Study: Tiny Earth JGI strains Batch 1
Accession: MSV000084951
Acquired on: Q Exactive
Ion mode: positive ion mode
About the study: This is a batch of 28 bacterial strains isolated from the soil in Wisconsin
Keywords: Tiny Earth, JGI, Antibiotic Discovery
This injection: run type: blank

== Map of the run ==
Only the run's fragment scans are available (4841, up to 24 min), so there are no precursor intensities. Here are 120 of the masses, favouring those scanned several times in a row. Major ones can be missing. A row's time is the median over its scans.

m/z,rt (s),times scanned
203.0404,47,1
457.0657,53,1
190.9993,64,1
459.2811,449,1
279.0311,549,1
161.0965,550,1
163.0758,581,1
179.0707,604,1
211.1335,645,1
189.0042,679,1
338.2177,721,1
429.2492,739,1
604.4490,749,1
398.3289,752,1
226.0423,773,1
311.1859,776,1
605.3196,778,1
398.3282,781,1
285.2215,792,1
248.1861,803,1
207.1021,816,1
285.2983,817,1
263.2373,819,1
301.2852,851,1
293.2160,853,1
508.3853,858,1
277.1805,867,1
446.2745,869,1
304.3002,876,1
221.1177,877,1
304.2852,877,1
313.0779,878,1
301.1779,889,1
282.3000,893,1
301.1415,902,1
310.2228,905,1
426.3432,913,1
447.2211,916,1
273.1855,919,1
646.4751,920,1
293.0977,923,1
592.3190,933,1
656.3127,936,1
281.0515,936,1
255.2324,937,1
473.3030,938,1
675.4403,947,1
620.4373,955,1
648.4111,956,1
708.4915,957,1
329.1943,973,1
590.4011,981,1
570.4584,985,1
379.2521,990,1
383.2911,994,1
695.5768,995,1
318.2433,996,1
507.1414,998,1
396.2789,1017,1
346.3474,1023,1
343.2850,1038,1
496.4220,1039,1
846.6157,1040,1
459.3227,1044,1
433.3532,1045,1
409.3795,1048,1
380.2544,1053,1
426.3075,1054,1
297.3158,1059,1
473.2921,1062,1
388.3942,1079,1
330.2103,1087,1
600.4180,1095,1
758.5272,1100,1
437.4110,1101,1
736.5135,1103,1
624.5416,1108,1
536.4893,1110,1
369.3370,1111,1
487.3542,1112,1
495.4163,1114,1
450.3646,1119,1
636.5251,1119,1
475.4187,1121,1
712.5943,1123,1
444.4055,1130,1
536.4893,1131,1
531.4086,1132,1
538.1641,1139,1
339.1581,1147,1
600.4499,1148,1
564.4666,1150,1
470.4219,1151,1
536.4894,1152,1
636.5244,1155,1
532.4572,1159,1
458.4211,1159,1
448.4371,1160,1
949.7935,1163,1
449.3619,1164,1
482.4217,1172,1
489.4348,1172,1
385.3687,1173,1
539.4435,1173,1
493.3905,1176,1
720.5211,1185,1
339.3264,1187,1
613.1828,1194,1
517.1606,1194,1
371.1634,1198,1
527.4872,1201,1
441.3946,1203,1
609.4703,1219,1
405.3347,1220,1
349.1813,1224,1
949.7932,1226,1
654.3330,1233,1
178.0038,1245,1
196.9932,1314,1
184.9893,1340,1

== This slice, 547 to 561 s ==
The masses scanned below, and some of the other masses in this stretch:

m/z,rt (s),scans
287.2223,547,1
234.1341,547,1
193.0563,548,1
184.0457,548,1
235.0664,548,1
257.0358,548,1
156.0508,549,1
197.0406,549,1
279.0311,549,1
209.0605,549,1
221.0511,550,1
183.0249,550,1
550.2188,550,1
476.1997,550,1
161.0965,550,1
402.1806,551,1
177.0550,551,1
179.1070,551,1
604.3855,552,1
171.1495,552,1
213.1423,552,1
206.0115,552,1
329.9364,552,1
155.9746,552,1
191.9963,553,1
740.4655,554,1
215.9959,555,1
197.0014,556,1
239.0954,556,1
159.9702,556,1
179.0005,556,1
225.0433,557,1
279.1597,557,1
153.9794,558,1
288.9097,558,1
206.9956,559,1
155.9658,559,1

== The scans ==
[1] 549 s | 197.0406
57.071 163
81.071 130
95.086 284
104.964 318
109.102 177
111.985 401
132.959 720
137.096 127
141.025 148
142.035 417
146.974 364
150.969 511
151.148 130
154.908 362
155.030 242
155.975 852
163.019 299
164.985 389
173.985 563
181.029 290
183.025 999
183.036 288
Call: Neutral losses: C2H2O to 155.030. By mass alone: 81.071 C6H9+.

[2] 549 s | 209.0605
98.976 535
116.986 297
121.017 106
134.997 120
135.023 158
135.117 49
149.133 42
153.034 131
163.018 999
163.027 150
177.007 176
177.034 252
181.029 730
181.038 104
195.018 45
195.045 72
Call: Probably not a sample metabolite as such: calcium adduct ion, CaC8H13N2O2+. (p = 0.71)

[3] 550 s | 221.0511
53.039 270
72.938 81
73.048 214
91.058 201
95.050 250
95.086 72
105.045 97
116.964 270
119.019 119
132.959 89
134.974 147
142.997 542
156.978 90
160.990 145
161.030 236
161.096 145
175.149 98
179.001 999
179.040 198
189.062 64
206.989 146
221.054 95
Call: Neutral losses: C2H2O to 179.040, C2H4O2 to 161.030. By mass alone: 105.045 C6H5N2+.

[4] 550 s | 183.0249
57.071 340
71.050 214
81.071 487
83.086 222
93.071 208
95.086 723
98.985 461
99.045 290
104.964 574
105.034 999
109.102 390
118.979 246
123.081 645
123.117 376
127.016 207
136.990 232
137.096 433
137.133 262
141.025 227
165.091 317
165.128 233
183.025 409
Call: Not annotated.

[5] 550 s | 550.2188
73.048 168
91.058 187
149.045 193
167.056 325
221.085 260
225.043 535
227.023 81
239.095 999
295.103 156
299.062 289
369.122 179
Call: Likely siloxane background ion. (p = 0.95)

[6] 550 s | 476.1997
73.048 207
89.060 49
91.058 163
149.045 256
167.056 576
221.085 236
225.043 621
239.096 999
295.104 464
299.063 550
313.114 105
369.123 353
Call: Likely siloxane background ion. (p = 0.95)

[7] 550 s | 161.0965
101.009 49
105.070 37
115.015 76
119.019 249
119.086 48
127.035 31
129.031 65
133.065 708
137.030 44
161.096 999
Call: Ion formula probably C11H13O+. (p = 0.76).
Assigned peaks:
- m/z 105.070 C8H9+
- m/z 119.086 C9H11+
- m/z 133.065 C9H9O+
- m/z 161.096 C11H13O+ precursor

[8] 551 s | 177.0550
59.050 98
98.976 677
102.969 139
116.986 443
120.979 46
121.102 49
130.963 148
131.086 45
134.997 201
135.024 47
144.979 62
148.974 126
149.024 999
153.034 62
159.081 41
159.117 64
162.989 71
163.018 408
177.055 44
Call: Tentatively Monoethyl phthalate, CCOC(=O)c1ccccc1C(=O)O (C10H10O4, [M+H-H2O]+). Some main peaks are unassigned, so the spectrum may be mixed.

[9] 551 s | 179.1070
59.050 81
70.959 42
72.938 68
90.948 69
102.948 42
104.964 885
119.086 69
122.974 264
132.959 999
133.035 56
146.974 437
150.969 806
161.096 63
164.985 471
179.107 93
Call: Ion formula probably C11H15O2+. Possibly formed in the source. Some main peaks are unassigned, so the spectrum may be mixed.

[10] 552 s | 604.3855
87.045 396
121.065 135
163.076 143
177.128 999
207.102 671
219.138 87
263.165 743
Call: [M+NH4]+ of C34H50O8, probably Cc1cc(CCC(=O)OCCOCCOCCOC(=O)CCc2cc(C)c(O)c(C(C)(C)C)c2)cc(C(C)(C)C)c1O. (p = 0.73). Likely class: Benzene and substituted derivatives.
Assigned peaks:
- m/z 87.045 C4H7O2+
- m/z 121.065 C8H9O+
- m/z 163.076 C10H11O2+
- m/z 177.128 C12H17O+
- m/z 207.102 C12H15O3+
- m/z 219.138 C14H19O2+
- m/z 263.165 C16H23O3+
Chance of each structure for C34H50O8 [M+NH4]+:
- Cc1cc(CCC(=O)OCCOCCOCCOC(=O)CCc2cc(C)c(O)c(C(C)(C)C)c2)cc(C(C)(C)C)c1O 73%
- something else 27%

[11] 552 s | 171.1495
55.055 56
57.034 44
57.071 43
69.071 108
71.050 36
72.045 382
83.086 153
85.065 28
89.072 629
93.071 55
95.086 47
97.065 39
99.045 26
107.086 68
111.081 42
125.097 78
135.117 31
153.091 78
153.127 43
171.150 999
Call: [M+H]+ of C9H18N2O; a weak lead is 3-Cyclohexyl-1,1-dimethylurea, CN(C)C(=O)NC1CCCCC1 or something close to it. (p = 0.55).
Assigned peaks:
- m/z 55.055 C4H7+
- m/z 57.034 C3H5O+
- m/z 57.071 C4H9+
- m/z 69.071 C5H9+
- m/z 71.050 C4H7O+
- m/z 72.045 C3H6NO+
- m/z 83.086 C6H11+
- m/z 85.065 C5H9O+
- m/z 89.072 C3H9N2O+
- m/z 93.071 C7H9+
- m/z 95.086 C7H11+
- m/z 97.065 C6H9O+
- m/z 107.086 C8H11+
- m/z 111.081 C7H11O+
- m/z 125.097 C8H13O+
- m/z 171.150 C9H19N2O+ precursor
Chance of each structure for C9H18N2O [M+H]+:
- 3-Cyclohexyl-1,1-dimethylurea, CN(C)C(=O)NC1CCCCC1 30%
- something else 70%

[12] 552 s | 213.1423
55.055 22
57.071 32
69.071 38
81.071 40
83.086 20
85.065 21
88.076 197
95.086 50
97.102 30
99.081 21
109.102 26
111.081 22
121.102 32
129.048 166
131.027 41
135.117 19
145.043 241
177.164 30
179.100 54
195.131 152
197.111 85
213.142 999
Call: Neutral losses: H2O to 195.131. By mass alone: 135.117 C10H15+, 121.102 C9H13+, 109.102 C8H13+, 97.102 C7H13+, 95.086 C7H11+, 83.086 C6H11+, 81.071 C6H9+, 69.071 C5H9+, 57.071 C4H9+, 55.055 C4H7+.

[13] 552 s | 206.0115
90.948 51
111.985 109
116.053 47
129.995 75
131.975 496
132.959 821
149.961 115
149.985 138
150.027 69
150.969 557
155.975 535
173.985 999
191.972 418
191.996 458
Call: Likely inorganic or metal-containing ion. (p = 0.65)

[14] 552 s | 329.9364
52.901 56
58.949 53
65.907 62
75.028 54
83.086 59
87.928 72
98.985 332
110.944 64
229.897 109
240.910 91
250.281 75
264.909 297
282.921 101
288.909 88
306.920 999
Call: Likely inorganic or metal-containing ion. (p = 0.80)

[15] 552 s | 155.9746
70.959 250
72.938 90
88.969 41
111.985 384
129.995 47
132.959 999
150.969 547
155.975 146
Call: Likely inorganic or metal-containing ion. (p = 0.80)

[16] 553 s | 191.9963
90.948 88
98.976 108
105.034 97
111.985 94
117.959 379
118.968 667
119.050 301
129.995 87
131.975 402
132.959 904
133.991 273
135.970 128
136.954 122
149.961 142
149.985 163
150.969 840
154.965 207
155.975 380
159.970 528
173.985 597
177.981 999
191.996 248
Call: Likely inorganic or metal-containing ion. (p = 0.80)

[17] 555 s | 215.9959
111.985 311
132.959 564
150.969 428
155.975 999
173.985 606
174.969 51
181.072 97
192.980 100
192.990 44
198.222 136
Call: Likely inorganic or metal-containing ion. (p = 0.80)

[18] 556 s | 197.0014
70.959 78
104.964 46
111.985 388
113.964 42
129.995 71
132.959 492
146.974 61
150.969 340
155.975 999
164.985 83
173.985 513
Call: Likely inorganic or metal-containing ion. (p = 0.80)

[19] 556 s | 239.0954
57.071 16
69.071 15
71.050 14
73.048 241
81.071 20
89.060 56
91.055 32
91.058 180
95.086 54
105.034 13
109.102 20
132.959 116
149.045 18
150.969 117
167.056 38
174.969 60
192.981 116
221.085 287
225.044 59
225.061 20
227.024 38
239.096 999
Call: Likely siloxane background ion. (p = 0.95)

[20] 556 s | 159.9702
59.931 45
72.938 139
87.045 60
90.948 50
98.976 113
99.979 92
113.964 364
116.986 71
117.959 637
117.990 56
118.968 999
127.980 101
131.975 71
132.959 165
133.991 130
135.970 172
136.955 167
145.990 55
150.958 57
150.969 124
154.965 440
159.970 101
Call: Likely inorganic or metal-containing ion. (p = 0.80)

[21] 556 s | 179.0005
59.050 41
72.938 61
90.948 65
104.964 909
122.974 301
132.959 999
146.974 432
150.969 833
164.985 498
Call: Likely inorganic or metal-containing ion. (p = 0.80)

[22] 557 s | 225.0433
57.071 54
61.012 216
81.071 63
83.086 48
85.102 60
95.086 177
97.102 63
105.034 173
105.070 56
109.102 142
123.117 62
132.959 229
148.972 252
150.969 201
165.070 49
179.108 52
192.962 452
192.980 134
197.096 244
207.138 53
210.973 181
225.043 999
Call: By mass alone: 105.070 C8H9+, 85.102 C6H13+, 83.086 C6H11+, 81.071 C6H9+, 57.071 C4H9+.

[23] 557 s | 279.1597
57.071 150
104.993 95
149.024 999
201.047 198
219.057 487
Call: Ion formula probably C16H23O4+. The call may need more than this one scan. (p = 0.76).
Assigned peaks:
- m/z 57.071 C4H9+
- m/z 149.024 C8H5O3+

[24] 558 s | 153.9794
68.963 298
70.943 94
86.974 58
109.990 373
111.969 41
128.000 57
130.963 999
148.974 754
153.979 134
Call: Likely inorganic or metal-containing ion. (p = 0.80)

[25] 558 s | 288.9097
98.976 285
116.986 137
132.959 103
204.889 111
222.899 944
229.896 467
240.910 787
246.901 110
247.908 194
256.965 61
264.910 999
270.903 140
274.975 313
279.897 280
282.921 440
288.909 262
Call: Likely inorganic or metal-containing ion. (p = 0.80)

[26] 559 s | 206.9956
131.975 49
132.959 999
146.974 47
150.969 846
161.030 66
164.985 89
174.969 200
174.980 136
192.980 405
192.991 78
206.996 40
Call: Likely inorganic or metal-containing ion. (p = 0.80)

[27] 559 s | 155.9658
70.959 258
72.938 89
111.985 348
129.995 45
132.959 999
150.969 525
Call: Likely inorganic or metal-containing ion. (p = 0.80)

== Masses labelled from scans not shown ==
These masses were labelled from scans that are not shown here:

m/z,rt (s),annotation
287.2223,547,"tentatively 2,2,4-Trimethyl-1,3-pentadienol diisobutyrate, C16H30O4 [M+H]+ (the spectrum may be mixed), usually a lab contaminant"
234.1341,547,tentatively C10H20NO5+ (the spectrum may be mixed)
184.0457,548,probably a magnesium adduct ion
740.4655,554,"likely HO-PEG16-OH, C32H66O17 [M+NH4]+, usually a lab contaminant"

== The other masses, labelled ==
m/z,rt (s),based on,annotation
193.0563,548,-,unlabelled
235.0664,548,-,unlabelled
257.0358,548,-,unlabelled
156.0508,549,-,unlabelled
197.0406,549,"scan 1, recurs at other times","unlabelled (perhaps background, or a peak's tail)"
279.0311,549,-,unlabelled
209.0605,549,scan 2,probably a calcium adduct ion
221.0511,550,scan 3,unlabelled
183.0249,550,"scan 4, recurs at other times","unlabelled (perhaps background, or a peak's tail)"
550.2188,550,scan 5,probably a siloxane background ion
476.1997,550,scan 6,probably a siloxane background ion
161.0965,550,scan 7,tentatively C11H13O+
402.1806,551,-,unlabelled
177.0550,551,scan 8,"tentatively Monoethyl phthalate, C10H10O4 [M+H-H2O]+ (the spectrum may be mixed), usually a lab contaminant"
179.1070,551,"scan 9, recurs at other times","tentatively C11H15O2+ (the spectrum may be mixed) (perhaps background, or a peak's tail)"
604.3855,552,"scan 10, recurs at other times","likely Cc1cc(CCC(=O)OCCOCCOCCOC(=O)CCc2cc(C)c(O)c(C(C)(C)C)c2)cc(C(C)(C)C)c1O, C34H50O8 [M+NH4]+, usually a lab contaminant (perhaps background, or a peak's tail)"
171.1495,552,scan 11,"tentatively 3-Cyclohexyl-1,1-dimethylurea or an isomer, C9H18N2O [M+H]+"
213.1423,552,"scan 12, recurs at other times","unlabelled (perhaps background, or a peak's tail)"
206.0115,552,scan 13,probably an inorganic or metal-containing ion
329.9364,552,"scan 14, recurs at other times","probably an inorganic or metal-containing ion (perhaps background, or a peak's tail)"
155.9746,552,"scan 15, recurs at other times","probably an inorganic or metal-containing ion (perhaps background, or a peak's tail)"
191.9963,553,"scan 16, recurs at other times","probably an inorganic or metal-containing ion (perhaps background, or a peak's tail)"
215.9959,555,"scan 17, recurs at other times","probably an inorganic or metal-containing ion (perhaps background, or a peak's tail)"
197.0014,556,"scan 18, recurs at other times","probably an inorganic or metal-containing ion (perhaps background, or a peak's tail)"
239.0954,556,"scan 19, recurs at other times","probably a siloxane background ion (perhaps background, or a peak's tail)"
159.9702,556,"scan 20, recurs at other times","probably an inorganic or metal-containing ion (perhaps background, or a peak's tail)"
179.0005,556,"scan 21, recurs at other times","probably an inorganic or metal-containing ion (perhaps background, or a peak's tail)"
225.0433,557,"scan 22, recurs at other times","unlabelled (perhaps background, or a peak's tail)"
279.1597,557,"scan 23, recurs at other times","tentatively C16H23O4+ (perhaps background, or a peak's tail)"
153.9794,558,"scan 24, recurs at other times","probably an inorganic or metal-containing ion (perhaps background, or a peak's tail)"
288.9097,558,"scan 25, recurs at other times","probably an inorganic or metal-containing ion (perhaps background, or a peak's tail)"
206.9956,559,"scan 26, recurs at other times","probably an inorganic or metal-containing ion (perhaps background, or a peak's tail)"
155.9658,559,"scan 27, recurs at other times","probably an inorganic or metal-containing ion (perhaps background, or a peak's tail)"